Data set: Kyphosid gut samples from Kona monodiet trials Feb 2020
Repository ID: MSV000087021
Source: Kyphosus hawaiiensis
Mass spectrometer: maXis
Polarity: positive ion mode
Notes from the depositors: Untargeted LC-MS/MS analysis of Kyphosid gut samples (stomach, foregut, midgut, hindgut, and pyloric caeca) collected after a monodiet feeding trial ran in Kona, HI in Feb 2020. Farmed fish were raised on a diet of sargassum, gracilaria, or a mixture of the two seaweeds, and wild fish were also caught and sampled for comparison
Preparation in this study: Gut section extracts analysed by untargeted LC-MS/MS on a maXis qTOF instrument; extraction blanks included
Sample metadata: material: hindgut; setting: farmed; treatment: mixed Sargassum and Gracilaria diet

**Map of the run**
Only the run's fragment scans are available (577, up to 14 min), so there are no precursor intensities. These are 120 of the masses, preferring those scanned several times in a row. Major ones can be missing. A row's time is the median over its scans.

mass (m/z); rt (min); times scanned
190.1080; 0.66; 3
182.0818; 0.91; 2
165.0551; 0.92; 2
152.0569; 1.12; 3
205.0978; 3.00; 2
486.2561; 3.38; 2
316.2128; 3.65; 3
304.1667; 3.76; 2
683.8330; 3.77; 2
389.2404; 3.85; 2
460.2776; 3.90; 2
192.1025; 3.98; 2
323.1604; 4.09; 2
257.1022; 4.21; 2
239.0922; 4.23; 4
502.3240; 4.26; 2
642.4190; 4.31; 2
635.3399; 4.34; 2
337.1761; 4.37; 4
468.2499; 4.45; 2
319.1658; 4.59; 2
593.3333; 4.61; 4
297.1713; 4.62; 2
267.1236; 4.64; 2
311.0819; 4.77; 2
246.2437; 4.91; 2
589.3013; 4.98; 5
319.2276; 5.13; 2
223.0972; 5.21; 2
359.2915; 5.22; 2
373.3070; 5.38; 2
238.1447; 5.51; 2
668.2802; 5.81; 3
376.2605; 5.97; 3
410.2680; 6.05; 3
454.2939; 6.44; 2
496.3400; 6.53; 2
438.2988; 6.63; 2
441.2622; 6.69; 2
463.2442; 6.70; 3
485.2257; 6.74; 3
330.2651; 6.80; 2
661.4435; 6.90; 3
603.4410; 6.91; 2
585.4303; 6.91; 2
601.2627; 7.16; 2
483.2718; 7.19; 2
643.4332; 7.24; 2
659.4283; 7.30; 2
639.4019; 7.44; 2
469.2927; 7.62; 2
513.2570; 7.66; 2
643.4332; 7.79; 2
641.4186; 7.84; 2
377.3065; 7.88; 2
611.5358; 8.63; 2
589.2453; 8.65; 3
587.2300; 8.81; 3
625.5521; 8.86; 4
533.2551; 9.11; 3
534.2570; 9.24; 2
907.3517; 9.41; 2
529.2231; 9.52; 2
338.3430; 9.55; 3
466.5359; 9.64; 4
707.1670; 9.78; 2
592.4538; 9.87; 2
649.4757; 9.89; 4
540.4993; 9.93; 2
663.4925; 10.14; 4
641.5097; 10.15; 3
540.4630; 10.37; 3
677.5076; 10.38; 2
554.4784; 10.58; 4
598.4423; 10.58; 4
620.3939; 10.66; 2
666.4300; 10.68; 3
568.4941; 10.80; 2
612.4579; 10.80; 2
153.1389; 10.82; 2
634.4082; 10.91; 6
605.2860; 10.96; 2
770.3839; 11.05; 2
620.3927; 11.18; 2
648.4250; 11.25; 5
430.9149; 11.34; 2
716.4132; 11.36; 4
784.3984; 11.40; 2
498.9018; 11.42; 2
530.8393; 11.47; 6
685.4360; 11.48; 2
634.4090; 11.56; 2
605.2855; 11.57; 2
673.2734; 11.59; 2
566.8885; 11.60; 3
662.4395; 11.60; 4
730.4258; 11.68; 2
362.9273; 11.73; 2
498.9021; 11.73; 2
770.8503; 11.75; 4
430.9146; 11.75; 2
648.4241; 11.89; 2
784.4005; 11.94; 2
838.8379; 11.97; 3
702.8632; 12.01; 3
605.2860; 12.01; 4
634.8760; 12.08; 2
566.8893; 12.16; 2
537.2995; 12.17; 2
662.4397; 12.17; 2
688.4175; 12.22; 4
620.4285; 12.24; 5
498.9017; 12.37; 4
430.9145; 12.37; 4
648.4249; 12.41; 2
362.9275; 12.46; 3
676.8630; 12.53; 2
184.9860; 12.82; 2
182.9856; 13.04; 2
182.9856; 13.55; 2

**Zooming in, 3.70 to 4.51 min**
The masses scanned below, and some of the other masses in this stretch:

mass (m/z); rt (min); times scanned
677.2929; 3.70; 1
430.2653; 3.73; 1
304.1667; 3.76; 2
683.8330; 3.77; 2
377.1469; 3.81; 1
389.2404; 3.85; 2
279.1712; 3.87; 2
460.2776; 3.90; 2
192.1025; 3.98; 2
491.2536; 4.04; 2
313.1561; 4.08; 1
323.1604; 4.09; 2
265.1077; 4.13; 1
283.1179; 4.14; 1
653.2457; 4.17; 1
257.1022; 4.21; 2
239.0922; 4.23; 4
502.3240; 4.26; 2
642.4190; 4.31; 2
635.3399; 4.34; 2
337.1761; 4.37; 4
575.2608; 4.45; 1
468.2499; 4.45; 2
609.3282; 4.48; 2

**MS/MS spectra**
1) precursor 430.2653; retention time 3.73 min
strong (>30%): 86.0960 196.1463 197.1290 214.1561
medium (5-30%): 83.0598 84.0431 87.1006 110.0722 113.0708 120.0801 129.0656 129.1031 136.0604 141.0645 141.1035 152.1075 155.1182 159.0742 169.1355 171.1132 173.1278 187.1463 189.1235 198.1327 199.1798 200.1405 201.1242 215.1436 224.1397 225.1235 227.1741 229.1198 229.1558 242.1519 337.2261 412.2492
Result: C19H36N5O6+; most likely C19H35N5O6 as [M+H]+. No structure assigned.
Possible structures for C19H35N5O6 [M+H]+ (probability): CC(C)CC(NC(=O)C(N)CCC(N)=O)C(=O)NC(CC(C)C)C(=O)NCC(=O)O (15%); none of these (85%)
Annotated peaks: 83.0598 = C4H7N2+; 86.0960 = C5H12N+; 113.0708 = C5H9N2O+; 120.0801 = C8H10N+; 129.0656 = C5H9N2O2+; 136.0604 = C4H10NO4+; 152.1075 = C9H14NO+; 155.1182 = C8H15N2O+; 171.1132 = C8H15N2O2+; 173.1278 = C8H17N2O2+; 189.1235 = C8H17N2O3+; 197.1290 = C10H17N2O2+; 199.1798 = C11H23N2O+; 201.1242 = C9H17N2O3+; 215.1436 = C15H19O+; 224.1397 = C11H18N3O2+; 225.1235 = C11H17N2O3+

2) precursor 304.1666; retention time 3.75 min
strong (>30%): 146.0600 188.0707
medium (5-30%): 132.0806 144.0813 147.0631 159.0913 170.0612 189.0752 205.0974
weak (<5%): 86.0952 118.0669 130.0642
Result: Tentatively Val-trp, CC(C)C(N)C(=O)NC(Cc1c[nH]c2ccccc12)C(=O)O or a related isomer (C16H21N3O3, [M+H]+).
Annotated peaks: 132.0806 = C9H10N+; 144.0813 = C10H10N+; 146.0600 = C9H8NO+; 159.0913 = C10H11N2+; 188.0707 = C11H10NO2+; 205.0974 = C11H13N2O2+ loss of C5H9NO

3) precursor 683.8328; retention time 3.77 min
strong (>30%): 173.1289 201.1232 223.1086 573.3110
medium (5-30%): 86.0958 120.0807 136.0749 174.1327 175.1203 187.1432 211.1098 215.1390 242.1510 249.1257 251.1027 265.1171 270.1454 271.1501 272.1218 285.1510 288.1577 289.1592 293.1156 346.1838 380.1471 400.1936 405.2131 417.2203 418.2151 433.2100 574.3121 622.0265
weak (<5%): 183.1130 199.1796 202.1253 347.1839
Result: Small ions: 120.0807 C8H10N+, 86.0958 C5H12N+.

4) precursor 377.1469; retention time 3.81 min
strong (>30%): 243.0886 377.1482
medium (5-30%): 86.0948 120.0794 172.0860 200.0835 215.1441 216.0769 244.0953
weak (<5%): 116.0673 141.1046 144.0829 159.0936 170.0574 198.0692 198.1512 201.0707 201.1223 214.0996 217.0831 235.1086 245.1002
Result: C17H20N4O6, seen as [M+H]+; assigned to Riboflavin, Cc1cc2nc3c(=O)[nH]c(=O)nc-3n(CC(O)C(O)C(O)CO)c2cc1C. Class: Pteridines and derivatives.
Possible structures for C17H20N4O6 [M+H]+ (probability): Riboflavin, Cc1cc2nc3c(=O)[nH]c(=O)nc-3n(CC(O)C(O)C(O)CO)c2cc1C (91%); none of these (9%)
Annotated peaks: 172.0860 = C10H10N3+; 216.0769 = C11H10N3O2+; 377.1482 = precursor

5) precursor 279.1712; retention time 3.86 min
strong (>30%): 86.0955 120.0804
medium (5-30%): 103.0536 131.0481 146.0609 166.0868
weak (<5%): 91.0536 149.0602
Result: Tentatively H-Leu-Phe-OH, CC(C)CC(N)C(=O)NC(Cc1ccccc1)C(=O)O or a related isomer (C15H22N2O3, [M+H]+).
Annotated peaks: 86.0955 = C5H12N+; 103.0536 = C8H7+; 120.0804 = C8H10N+; 131.0481 = C9H7O+; 146.0609 = C9H8NO+; 166.0868 = C9H12NO2+

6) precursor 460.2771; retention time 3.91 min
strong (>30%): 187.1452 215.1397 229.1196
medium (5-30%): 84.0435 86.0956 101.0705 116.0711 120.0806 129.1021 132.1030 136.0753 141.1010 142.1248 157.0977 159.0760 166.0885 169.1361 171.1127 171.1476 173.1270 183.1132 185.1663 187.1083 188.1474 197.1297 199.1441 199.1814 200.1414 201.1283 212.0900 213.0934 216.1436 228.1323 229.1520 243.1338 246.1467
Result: Best ion formula, uncertain: C20H38N5O7+.
Annotated peaks: 84.0435 = C4H6NO+; 86.0956 = C5H12N+; 101.0705 = C4H9N2O+; 116.0711 = C5H10NO2+; 120.0806 = C8H10N+; 129.1021 = C6H13N2O+; 136.0753 = C8H10NO+; 157.0977 = C7H13N2O2+; 159.0760 = C6H11N2O3+; 171.1127 = C8H15N2O2+; 183.1132 = C9H15N2O2+; 187.1083 = C8H15N2O3+; 199.1441 = C10H19N2O2+; 212.0900 = C8H12N4O3+•; 215.1397 = C10H19N2O3+; 243.1338 = C11H19N2O4+

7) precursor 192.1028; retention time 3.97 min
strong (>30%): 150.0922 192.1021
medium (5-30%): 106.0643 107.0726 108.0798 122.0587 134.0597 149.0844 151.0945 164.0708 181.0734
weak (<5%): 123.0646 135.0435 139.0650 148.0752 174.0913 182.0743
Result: Ion formula C11H14NO2+; adduct and structure open. A better scan would help confirm this.

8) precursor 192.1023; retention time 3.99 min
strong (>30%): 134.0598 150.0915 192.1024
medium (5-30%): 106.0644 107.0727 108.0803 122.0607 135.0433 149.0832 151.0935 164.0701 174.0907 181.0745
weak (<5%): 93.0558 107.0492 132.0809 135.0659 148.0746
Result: Ion formula C11H14NO2+; adduct and structure open.
Annotated peaks: 106.0644 = C7H8N+ loss of C4H6O2; 107.0492 = C7H7O+ loss of C4H7NO; 107.0727 = C7H9N+•; 108.0803 = C7H10N+ loss of C4H4O2; 122.0607 = C7H8NO+ loss of C4H6O; 132.0809 = C9H10N+ loss of C2H4O2; 134.0598 = C8H8NO+ loss of C3H6O; 135.0433 = C8H7O2+ loss of C3H7N; 148.0746 = C9H10NO+ loss of C2H4O; 149.0832 = C9H11NO+•; 150.0915 = C9H12NO+ loss of C2H2O; 164.0701 = C9H10NO2+ loss of C2H4; 174.0907 = C11H12NO+ loss of H2O; 192.1024 = precursor

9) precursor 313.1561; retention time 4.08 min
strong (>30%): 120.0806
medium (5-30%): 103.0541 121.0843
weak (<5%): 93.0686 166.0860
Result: [M+H]+ of C18H20N2O3; probably Phe-Phe, NC(Cc1ccccc1)C(=O)NC(Cc1ccccc1)C(=O)O or a near isomer. Class: Carboxylic acids and derivatives.
Annotated peaks: 103.0541 = C8H7+; 120.0806 = C8H10N+

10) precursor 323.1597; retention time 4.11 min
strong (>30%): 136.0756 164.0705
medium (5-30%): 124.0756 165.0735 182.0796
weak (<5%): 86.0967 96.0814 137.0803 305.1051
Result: Best ion formula, uncertain: C16H23N2O5+.
Annotated peaks: 86.0967 = C5H12N+; 124.0756 = C7H10NO+; 136.0756 = C8H10NO+; 164.0705 = C9H10NO2+

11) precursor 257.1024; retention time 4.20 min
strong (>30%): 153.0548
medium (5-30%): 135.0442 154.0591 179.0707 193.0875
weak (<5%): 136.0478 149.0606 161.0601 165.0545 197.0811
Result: Ion formula C12H17O6+; adduct and structure open. Another ion of the same compound would help confirm this.
Annotated peaks: 135.0442 = C8H7O2+; 153.0548 = C8H9O3+; 179.0707 = C10H11O3+ loss of C2H6O3

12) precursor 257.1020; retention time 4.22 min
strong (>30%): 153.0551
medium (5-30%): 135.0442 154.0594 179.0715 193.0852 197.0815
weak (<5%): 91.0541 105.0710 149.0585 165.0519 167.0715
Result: Best ion formula, uncertain: C12H17O6+. Another ion of the same compound would help confirm this.
Annotated peaks: 135.0442 = C8H7O2+; 153.0551 = C8H9O3+; 193.0852 = C11H13O3+ loss of CH2O2 + H2O; 197.0815 = C10H13O4+ loss of C2H4O2

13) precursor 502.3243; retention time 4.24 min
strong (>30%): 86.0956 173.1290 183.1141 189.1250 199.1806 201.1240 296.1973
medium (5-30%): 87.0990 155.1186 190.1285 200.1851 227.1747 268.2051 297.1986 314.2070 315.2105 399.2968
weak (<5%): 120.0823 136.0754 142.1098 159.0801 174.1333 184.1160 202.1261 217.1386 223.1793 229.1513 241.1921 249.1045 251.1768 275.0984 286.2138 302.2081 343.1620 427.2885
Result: C23H44N5O7+; most likely C23H43N5O7 as [M+H]+. No structure assigned.
Annotated peaks: 86.0956 = C5H12N+; 136.0754 = C8H10NO+; 155.1186 = C8H15N2O+; 173.1290 = C8H17N2O2+; 189.1250 = C11H15N3+•; 199.1806 = C11H23N2O+; 201.1240 = C9H17N2O3+; 227.1747 = C12H23N2O2+; 268.2051 = C19H26N+; 296.1973 = C15H26N3O3+; 302.2081 = C14H28N3O4+; 314.2070 = C15H28N3O4+; 399.2968 = C20H39N4O4+

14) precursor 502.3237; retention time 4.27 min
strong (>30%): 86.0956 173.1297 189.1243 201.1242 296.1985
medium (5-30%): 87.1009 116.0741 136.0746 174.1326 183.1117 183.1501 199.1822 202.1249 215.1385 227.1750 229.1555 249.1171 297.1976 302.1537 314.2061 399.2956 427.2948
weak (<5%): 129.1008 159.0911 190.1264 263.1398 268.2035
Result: C23H44N5O7+; most likely C23H43N5O7 as [M+H]+. No structure assigned. A better scan would help confirm this.
Annotated peaks: 86.0956 = C5H12N+; 159.0911 = C10H11N2+; 215.1385 = C10H19N2O3+; 227.1750 = C12H23N2O2+; 229.1555 = C11H21N2O3+; 263.1398 = C14H19N2O3+; 296.1985 = C17H28O4+•; 314.2061 = C15H28N3O4+; 399.2956 = C20H39N4O4+

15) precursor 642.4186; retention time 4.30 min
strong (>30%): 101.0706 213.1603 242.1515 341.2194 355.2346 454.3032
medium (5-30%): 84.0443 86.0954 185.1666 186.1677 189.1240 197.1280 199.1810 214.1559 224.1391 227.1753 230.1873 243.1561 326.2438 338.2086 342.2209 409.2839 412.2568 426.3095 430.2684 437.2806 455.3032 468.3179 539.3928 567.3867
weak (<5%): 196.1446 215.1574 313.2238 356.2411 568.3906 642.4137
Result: C30H56N7O8+; most likely C30H55N7O8 as [M+H]+. No structure assigned. Class: Carboxylic acids and derivatives.
Annotated peaks: 84.0443 = C4H6NO+; 86.0954 = C5H12N+; 101.0706 = C4H9N2O+; 189.1240 = C8H17N2O3+; 196.1446 = C10H18N3O+; 197.1280 = C10H17N2O2+; 199.1810 = C11H23N2O+; 213.1603 = C11H21N2O2+; 224.1391 = C11H18N3O2+; 227.1753 = C12H23N2O2+; 313.2238 = C15H29N4O3+; 326.2438 = C17H32N3O3+; 355.2346 = C17H31N4O4+; 356.2411 = C15H30N7O3+; 437.2806 = C27H37N2O3+; 454.3032 = C22H40N5O5+; 468.3179 = C23H42N5O5+; 567.3867 = C28H51N6O6+ loss of C2H5NO2; 642.4137 = precursor

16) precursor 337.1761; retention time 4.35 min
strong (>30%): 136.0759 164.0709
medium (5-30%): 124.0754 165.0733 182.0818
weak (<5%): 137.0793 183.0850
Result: Best ion formula, uncertain: C17H25N2O5+.
Annotated peaks: 124.0754 = C7H10NO+; 136.0759 = C8H10NO+; 164.0709 = C9H10NO2+; 182.0818 = C9H12NO3+

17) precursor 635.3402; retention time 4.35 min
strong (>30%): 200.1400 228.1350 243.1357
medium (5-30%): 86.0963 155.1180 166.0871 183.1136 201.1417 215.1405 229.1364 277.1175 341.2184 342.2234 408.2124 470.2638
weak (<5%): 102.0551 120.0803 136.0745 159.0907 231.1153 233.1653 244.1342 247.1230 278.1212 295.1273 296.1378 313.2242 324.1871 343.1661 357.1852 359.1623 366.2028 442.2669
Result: Small ions: 155.1180 C8H15N2O+, 86.0963 C5H12N+.

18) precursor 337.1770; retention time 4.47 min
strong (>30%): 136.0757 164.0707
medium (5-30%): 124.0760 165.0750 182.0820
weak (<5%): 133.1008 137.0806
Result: Best ion formula, uncertain: C17H25N2O5+.
Annotated peaks: 124.0760 = C7H10NO+; 133.1008 = C10H13+; 136.0757 = C8H10NO+; 164.0707 = C9H10NO2+; 182.0820 = C9H12NO3+

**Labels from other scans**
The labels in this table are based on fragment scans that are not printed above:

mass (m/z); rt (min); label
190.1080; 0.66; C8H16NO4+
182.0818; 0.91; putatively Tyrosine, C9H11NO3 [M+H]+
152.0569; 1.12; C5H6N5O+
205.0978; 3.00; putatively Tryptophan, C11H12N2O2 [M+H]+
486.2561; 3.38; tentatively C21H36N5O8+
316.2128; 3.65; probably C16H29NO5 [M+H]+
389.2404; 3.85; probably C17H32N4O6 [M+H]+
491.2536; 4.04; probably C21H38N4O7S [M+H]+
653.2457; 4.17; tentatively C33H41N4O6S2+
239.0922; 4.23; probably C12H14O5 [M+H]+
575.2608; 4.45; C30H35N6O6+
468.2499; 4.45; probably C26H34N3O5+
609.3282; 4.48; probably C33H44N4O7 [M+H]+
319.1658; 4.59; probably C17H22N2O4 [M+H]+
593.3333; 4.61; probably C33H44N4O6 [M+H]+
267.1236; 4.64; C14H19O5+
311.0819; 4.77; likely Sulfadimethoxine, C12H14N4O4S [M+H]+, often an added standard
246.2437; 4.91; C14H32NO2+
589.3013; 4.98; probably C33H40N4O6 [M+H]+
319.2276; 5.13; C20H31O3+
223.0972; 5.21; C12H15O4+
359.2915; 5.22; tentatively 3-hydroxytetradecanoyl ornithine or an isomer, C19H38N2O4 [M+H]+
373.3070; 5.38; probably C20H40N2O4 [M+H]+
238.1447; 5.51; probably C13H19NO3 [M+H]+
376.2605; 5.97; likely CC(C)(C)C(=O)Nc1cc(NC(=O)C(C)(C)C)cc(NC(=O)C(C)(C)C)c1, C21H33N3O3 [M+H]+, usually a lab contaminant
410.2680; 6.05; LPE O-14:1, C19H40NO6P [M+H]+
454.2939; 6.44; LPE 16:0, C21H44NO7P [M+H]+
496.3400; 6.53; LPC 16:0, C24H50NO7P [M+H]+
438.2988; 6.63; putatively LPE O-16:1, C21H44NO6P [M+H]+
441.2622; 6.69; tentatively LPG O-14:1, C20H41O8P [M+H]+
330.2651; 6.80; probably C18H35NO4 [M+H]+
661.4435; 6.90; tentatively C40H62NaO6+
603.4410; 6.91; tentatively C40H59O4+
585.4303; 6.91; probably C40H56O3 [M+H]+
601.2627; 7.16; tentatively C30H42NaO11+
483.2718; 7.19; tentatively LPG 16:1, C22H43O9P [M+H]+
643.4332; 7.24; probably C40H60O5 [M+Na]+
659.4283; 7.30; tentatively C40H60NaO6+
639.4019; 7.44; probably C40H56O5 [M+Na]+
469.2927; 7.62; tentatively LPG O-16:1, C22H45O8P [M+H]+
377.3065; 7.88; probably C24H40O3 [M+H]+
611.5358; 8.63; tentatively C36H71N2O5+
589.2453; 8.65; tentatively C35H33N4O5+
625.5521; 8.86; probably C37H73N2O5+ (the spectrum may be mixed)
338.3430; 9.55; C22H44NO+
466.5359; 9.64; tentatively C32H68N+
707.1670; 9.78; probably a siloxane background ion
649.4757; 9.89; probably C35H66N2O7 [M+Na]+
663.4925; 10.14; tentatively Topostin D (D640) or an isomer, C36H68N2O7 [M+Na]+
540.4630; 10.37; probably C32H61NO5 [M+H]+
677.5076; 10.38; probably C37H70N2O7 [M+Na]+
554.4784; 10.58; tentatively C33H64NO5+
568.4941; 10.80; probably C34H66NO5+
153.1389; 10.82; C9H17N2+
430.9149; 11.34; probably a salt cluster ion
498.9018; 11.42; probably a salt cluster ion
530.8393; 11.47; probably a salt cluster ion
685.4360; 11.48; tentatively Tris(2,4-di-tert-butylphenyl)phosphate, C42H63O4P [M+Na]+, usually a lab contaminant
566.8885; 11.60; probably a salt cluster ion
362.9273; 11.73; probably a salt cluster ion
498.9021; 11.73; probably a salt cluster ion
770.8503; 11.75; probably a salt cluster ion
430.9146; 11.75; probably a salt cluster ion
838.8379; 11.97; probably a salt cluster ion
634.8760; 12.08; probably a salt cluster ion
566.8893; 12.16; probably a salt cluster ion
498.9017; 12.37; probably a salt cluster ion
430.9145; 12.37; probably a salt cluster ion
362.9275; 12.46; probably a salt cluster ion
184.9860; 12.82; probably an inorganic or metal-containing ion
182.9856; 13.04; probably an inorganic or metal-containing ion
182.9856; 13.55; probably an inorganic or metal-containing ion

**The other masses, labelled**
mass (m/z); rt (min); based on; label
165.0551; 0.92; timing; probably [M+H-NH3]+ of the molecule that gives 182.0818 (putatively Tyrosine)
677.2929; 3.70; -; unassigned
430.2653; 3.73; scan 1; probably C19H35N5O6 [M+H]+
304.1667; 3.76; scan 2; tentatively Val-trp or an isomer, C16H21N3O3 [M+H]+
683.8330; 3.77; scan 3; unassigned
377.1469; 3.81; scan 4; Riboflavin, C17H20N4O6 [M+H]+
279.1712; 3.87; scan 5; tentatively H-Leu-Phe-OH or an isomer, C15H22N2O3 [M+H]+
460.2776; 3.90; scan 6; tentatively C20H38N5O7+
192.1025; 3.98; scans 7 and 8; probably C11H14NO2+
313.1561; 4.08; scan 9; likely Phe-Phe or an isomer, C18H20N2O3 [M+H]+
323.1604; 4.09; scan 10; tentatively C16H23N2O5+
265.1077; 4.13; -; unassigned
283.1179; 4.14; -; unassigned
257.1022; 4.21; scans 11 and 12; probably C12H17O6+
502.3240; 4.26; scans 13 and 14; probably C23H43N5O7 [M+H]+
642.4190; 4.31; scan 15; probably C30H55N7O8 [M+H]+
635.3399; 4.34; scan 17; unassigned
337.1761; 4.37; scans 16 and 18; tentatively C17H25N2O5+
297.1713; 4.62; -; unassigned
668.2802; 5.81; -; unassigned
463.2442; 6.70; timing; probably [M+Na]+ of the molecule that gives 441.2622 (tentatively LPG O-14:1)
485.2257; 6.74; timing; probably [M+2Na-H]+ of the molecule that gives 441.2622 (tentatively LPG O-14:1)
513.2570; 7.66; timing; probably [M+2Na-H]+ of the molecule that gives 469.2927 (tentatively LPG O-16:1)
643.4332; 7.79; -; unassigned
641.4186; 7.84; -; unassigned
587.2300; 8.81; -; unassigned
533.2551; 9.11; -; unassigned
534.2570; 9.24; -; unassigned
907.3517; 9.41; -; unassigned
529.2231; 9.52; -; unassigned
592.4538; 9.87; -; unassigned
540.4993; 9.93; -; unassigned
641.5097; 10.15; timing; probably [M+H]+ of the molecule that gives 663.4925 (tentatively Topostin D (D640) or an isomer)
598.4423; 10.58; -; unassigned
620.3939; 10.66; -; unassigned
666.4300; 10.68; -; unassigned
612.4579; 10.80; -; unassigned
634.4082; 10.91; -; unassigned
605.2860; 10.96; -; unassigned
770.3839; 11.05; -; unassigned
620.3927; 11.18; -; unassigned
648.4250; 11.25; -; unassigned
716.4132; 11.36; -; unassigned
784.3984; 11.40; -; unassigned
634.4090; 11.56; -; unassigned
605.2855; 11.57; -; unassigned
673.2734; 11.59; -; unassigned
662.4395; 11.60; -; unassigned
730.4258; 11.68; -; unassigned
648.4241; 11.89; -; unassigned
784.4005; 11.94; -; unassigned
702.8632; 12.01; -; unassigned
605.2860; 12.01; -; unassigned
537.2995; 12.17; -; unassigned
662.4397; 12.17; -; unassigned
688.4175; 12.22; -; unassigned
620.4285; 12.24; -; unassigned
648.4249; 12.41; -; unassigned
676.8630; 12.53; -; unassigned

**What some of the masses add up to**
- At 0.91 min, 2 masses probably come from one molecule, putatively Tyrosine (C9H11NO3): 182.0818 [M+H]+ and 165.0551 [M+H-NH3]+.
- At 6.69 min, 3 masses probably come from one molecule, tentatively LPG O-14:1 (C20H41O8P): 441.2622 [M+H]+, 463.2442 [M+Na]+ and 485.2257 [M+2Na-H]+.
- At 7.62 min, 2 masses probably come from one molecule, tentatively LPG O-16:1 (C22H45O8P): 469.2927 [M+H]+ and 513.2570 [M+2Na-H]+.
- At 10.14 min, 2 masses probably come from one molecule, tentatively Topostin D (D640) or an isomer (C36H68N2O7): 663.4925 [M+Na]+ and 641.5097 [M+H]+.